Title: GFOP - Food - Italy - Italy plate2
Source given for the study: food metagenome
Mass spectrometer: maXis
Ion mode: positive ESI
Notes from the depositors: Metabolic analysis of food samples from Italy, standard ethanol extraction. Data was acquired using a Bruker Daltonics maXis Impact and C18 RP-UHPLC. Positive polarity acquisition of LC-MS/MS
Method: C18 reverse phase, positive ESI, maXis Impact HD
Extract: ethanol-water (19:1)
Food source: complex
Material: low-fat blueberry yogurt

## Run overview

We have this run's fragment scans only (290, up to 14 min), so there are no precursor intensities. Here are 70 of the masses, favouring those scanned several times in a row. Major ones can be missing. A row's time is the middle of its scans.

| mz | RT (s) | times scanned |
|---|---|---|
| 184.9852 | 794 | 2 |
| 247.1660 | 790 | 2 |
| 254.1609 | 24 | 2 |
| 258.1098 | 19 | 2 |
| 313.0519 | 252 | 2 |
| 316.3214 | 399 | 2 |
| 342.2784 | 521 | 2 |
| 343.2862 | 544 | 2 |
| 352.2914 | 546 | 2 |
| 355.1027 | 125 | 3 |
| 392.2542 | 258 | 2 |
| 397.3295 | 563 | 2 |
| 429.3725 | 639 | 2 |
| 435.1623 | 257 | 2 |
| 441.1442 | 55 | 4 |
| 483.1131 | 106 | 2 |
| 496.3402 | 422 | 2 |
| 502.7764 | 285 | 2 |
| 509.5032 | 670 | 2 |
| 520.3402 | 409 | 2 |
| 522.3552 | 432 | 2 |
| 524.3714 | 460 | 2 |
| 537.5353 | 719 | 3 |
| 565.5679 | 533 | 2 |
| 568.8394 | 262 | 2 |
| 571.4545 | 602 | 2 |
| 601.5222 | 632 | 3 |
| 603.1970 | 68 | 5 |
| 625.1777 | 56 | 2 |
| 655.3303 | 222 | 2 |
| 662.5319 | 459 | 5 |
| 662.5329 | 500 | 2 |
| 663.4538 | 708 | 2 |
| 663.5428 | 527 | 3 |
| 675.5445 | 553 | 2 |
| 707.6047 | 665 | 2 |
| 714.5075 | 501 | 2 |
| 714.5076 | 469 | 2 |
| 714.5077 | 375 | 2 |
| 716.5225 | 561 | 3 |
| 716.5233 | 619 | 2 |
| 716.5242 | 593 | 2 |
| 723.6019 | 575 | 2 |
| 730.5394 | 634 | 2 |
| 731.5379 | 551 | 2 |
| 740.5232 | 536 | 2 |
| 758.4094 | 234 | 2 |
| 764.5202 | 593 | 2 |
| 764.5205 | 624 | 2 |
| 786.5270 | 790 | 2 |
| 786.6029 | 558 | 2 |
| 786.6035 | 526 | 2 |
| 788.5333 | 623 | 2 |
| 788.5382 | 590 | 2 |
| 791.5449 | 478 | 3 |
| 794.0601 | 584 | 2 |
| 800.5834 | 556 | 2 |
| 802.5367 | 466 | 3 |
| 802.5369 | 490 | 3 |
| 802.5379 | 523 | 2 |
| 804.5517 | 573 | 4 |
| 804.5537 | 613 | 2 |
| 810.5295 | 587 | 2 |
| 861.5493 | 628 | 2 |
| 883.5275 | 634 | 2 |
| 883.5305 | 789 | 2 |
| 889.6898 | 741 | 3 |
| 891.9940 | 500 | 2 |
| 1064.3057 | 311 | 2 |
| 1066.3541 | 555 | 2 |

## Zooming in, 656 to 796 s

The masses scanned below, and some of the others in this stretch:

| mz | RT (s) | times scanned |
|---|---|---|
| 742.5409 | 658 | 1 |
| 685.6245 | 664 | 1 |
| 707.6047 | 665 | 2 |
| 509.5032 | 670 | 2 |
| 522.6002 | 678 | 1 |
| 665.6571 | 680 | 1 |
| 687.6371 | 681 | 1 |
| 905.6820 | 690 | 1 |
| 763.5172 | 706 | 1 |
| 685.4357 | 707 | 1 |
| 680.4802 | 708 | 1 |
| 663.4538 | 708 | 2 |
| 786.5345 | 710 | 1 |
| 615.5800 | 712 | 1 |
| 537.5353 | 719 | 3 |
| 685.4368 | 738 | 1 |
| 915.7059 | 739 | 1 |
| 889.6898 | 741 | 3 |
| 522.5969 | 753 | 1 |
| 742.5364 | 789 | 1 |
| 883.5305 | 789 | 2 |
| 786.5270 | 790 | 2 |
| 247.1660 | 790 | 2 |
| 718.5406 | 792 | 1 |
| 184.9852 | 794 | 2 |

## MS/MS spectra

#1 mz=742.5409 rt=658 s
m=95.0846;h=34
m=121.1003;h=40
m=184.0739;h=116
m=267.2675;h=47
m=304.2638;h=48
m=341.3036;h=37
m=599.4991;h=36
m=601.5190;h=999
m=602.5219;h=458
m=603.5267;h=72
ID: Fragments: 601.5190 C39H69O4+, 304.2638 C20H34NO+, 267.2675 C18H35O+, 121.1003 C9H13+. Composition C41H77NO8P+; not identified further. (p = 0.99) Class: Glycerophospholipids.

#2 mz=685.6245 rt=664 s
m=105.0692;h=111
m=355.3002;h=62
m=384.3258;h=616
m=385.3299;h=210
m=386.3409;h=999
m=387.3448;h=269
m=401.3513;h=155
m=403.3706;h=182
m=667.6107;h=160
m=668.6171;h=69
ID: Fragment formulas: 386.3409 C26H44NO+, 384.3258 C26H42NO+. Tentative composition C44H81N2O3+. (p = 0.59).
Candidates for C44H80N2O3 [M+H]+, with the chance of each:
- CCCCCCCCCCCCCCCCCC(=O)NCc1cccc(CNC(=O)CCCCCCCCCCC(O)CCCCCC)c1 (0.26)
- none of these (0.74)

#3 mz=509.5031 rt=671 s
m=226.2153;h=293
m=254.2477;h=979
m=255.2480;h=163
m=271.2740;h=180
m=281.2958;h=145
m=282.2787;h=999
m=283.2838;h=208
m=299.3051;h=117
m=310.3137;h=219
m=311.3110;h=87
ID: Fragment formulas: 299.3051 C18H39N2O+, 282.2787 C18H36NO+, 271.2740 C16H35N2O+, 254.2477 C16H32NO+, 226.2153 C14H28NO+. [M+H]+ of C32H64N2O2; a weak lead is N-[2-(tetradecanoylamino)ethyl]hexadecanamide, CCCCCCCCCCCCCCCC(=O)NCCNC(=O)CCCCCCCCCCCCC or something close to it. (p = 0.50) Class: Fatty Acyls.

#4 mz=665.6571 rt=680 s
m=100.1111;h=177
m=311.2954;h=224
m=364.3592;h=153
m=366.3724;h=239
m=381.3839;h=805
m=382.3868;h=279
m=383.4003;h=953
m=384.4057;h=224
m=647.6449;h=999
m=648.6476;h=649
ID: Losses from the precursor: H2O to 647.6449. Assigned product ions: 647.6449 C42H83N2O2+, 381.3839 C24H49N2O+, 366.3724 C24H48NO+. C42H85N2O3+; most likely C42H84N2O3 as [M+H]+. No structure assigned.

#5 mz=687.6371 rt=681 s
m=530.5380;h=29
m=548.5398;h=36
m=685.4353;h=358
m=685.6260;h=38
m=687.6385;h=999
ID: Elutes with scan 4, and together they fit one molecule, C42H84N2O3, as [M+H]+ there and [M+Na]+ here. The ion is then C42H84N2NaO3+.

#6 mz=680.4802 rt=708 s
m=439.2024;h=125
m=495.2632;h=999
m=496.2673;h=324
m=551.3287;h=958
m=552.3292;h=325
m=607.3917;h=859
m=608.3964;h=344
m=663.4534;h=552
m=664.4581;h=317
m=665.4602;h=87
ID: Losses from the precursor: NH3 to 663.4534. Fragment formulas: 663.4534 C42H64O4P+, 607.3917 C38H56O4P+, 551.3287 C34H48O4P+, 495.2632 C30H40O4P+, 439.2024 C26H32O4P+. [M+NH4]+ of C42H63O4P, probably Tris(2,4-di-tert-butylphenyl)phosphate, CC(C)(C)c1ccc(OP(=O)(Oc2ccc(C(C)(C)C)cc2C(C)(C)C)Oc2ccc(C(C)(C)C)cc2C(C)(C)C)c(C(C)(C)C)c1. (p = 0.80). Class: Organic phosphoric acids and derivatives.
Candidates for C42H63O4P [M+NH4]+, with the chance of each:
- Tris(2,4-di-tert-butylphenyl)phosphate, CC(C)(C)c1ccc(OP(=O)(Oc2ccc(C(C)(C)C)cc2C(C)(C)C)Oc2ccc(C(C)(C)C)cc2C(C)(C)C)c(C(C)(C)C)c1 (0.80)
- none of these (0.20)

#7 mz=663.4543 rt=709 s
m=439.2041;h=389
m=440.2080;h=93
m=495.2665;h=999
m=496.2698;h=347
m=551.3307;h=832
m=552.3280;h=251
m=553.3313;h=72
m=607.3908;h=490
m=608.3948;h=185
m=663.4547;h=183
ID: Comes out with scan 6, and together they fit one molecule, C42H63O4P, as [M+NH4]+ there and [M+H]+ here. Losses: C4H8 (butene) to 607.3908. C42H63O4P, seen as [M+H]+. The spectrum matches Tris(2,4-di-tert-butylphenyl)phosphate, CC(C)(C)c1ccc(OP(=O)(Oc2ccc(C(C)(C)C)cc2C(C)(C)C)Oc2ccc(C(C)(C)C)cc2C(C)(C)C)c(C(C)(C)C)c1 (MSI level 2). Class: Organic acids and derivatives > Organic phosphoric acids and derivatives.

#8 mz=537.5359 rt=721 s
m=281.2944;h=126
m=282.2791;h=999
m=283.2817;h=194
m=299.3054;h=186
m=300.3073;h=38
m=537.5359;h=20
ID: Assigned ions: 299.3054 C18H39N2O+, 282.2791 C18H36NO+, 281.2944 C18H37N2+. [M+H]+ of C34H68N2O2; a weak lead is N-[2-(hexadecanoylamino)ethyl]hexadecanamide, CCCCCCCCCCCCCCCC(=O)NCCNC(=O)CCCCCCCCCCCCCCC or something close to it. (p = 0.68) Class: Fatty Acyls.

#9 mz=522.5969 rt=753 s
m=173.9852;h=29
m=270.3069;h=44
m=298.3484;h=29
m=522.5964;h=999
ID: Tentative composition C36H76N+.

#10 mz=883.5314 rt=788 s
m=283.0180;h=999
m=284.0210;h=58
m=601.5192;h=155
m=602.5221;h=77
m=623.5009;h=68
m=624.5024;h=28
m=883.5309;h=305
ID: Assigned ions: 601.5192 C39H69O4+, 283.0180 C6H13NaO9P+. C45H81NaO13P+; most likely C45H81O13P as [M+Na]+. No structure assigned. (p = 0.96) Class: Glycerophospholipids.

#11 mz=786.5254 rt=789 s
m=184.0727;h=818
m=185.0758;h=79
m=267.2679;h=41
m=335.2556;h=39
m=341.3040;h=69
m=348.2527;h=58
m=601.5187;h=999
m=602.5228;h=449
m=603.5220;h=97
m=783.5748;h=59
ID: Peaks explained: 601.5187 C39H69O4+, 348.2527 C21H34NO3+, 341.3040 C21H41O3+, 267.2679 C18H35O+. [M+H]+ of PS 36:3, C42H76NO10P (rule-based lipid annotation).

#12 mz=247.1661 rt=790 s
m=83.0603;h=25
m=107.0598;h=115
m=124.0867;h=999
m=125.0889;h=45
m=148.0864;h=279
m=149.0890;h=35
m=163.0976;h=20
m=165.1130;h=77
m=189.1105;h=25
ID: Peaks explained: 165.1130 C8H13N4+, 148.0864 C8H10N3+, 124.0867 C6H10N3+, 107.0598 C6H7N2+. Tentative composition C12H19N6+. (p = 0.74)

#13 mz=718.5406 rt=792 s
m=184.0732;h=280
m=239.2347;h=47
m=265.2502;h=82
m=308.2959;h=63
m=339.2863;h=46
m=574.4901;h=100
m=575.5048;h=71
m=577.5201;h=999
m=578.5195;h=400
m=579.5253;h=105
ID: Composition C39H77NO8P+; not identified further. (p = 1.00) Class: Glycerophospholipids.

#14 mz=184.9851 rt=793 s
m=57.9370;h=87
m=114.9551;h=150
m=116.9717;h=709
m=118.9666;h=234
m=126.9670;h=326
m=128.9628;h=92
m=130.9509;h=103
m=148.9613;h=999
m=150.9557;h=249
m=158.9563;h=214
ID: Reads as inorganic or metal-containing ion. (p = 0.80)

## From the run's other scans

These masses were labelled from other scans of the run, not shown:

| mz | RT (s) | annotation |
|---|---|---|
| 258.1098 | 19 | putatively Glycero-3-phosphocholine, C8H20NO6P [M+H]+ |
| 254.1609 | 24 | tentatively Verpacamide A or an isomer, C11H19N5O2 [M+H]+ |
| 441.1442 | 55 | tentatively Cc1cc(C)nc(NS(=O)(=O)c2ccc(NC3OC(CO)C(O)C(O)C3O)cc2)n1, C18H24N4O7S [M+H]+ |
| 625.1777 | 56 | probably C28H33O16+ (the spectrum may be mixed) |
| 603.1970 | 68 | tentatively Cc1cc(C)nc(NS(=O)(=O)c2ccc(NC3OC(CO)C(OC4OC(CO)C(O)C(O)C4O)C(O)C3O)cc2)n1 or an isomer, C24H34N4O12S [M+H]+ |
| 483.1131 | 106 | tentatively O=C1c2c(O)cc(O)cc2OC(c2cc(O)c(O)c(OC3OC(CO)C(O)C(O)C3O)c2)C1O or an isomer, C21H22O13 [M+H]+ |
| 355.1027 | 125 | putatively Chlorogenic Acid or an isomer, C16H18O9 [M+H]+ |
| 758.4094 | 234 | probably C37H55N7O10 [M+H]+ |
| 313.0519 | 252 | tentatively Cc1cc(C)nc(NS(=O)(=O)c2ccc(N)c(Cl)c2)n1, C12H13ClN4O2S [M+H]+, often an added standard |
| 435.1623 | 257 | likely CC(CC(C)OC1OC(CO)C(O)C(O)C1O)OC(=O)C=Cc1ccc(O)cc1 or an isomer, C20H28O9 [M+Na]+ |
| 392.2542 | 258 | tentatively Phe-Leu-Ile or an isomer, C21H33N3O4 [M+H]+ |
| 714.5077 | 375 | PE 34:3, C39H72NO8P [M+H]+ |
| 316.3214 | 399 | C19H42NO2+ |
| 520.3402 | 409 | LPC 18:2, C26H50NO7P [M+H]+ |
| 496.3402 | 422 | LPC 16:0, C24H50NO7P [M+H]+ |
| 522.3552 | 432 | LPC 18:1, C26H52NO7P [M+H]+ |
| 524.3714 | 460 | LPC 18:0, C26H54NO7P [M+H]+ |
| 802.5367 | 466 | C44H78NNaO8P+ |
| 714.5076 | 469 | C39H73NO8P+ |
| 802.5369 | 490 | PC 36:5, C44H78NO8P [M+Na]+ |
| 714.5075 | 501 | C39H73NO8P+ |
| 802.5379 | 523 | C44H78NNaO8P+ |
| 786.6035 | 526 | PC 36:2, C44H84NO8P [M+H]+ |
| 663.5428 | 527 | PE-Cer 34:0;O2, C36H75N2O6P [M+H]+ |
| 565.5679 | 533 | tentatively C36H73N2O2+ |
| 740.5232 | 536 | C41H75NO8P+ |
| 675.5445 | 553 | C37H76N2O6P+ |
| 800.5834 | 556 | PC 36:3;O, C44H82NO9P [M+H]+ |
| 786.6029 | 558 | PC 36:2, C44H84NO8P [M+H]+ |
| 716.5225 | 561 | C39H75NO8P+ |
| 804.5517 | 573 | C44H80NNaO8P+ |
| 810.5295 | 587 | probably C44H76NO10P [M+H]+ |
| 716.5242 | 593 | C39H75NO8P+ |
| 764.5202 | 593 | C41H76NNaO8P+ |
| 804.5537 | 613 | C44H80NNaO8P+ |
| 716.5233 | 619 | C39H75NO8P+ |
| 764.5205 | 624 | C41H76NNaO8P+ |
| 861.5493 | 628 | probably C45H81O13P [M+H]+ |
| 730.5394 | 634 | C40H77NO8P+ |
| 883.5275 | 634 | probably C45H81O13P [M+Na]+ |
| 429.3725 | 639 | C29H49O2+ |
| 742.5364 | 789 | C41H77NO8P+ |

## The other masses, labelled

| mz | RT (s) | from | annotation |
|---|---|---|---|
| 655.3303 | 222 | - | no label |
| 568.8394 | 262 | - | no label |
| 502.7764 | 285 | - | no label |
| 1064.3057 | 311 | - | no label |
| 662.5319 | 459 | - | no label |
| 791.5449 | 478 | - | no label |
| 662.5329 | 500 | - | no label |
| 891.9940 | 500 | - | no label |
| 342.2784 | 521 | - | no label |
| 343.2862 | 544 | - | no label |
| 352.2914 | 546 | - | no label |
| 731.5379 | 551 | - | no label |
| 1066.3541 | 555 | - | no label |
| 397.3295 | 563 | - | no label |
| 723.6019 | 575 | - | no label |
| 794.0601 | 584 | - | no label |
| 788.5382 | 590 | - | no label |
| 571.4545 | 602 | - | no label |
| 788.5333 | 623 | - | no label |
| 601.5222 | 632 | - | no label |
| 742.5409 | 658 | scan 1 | C41H77NO8P+ |
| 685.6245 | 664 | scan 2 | tentatively C44H81N2O3+ |
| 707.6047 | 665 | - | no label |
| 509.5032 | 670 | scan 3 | tentatively N-[2-(tetradecanoylamino)ethyl]hexadecanamide or an isomer, C32H64N2O2 [M+H]+, usually a lab contaminant |
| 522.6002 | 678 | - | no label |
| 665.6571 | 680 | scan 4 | probably C42H84N2O3 [M+H]+ |
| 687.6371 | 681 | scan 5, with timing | probably [M+Na]+ of the molecule that gives 665.6571 (C42H84N2O3) |
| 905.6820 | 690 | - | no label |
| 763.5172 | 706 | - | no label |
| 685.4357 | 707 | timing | probably [M+Na]+ of the molecule that gives 663.4538 (putatively Tris(2,4-di-tert-butylphenyl)phosphate), usually a lab contaminant |
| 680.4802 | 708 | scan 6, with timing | probably [M+NH4]+ of the molecule that gives 663.4538 (putatively Tris(2,4-di-tert-butylphenyl)phosphate), usually a lab contaminant |
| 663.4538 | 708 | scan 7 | putatively Tris(2,4-di-tert-butylphenyl)phosphate, C42H63O4P [M+H]+, usually a lab contaminant |
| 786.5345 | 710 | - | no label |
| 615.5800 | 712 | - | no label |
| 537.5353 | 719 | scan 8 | tentatively N-[2-(hexadecanoylamino)ethyl]hexadecanamide or an isomer, C34H68N2O2 [M+H]+, usually a lab contaminant |
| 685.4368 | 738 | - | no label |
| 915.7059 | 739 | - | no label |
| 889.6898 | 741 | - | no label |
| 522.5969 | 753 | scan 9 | tentatively C36H76N+ |
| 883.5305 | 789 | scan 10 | probably C45H81O13P [M+Na]+ |
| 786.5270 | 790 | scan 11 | PS 36:3, C42H76NO10P [M+H]+ |
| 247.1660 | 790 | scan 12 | tentatively C12H19N6+ |
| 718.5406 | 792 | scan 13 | C39H77NO8P+ |
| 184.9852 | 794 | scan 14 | probably an inorganic or metal-containing ion |

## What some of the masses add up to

- At 680 s, 2 masses probably come from one molecule, C42H84N2O3: 665.6571 [M+H]+ and 687.6371 [M+Na]+.
- At 708 s, 3 masses probably come from one molecule, putatively Tris(2,4-di-tert-butylphenyl)phosphate (C42H63O4P), usually a lab contaminant: 663.4538 [M+H]+, 685.4357 [M+Na]+ and 680.4802 [M+NH4]+.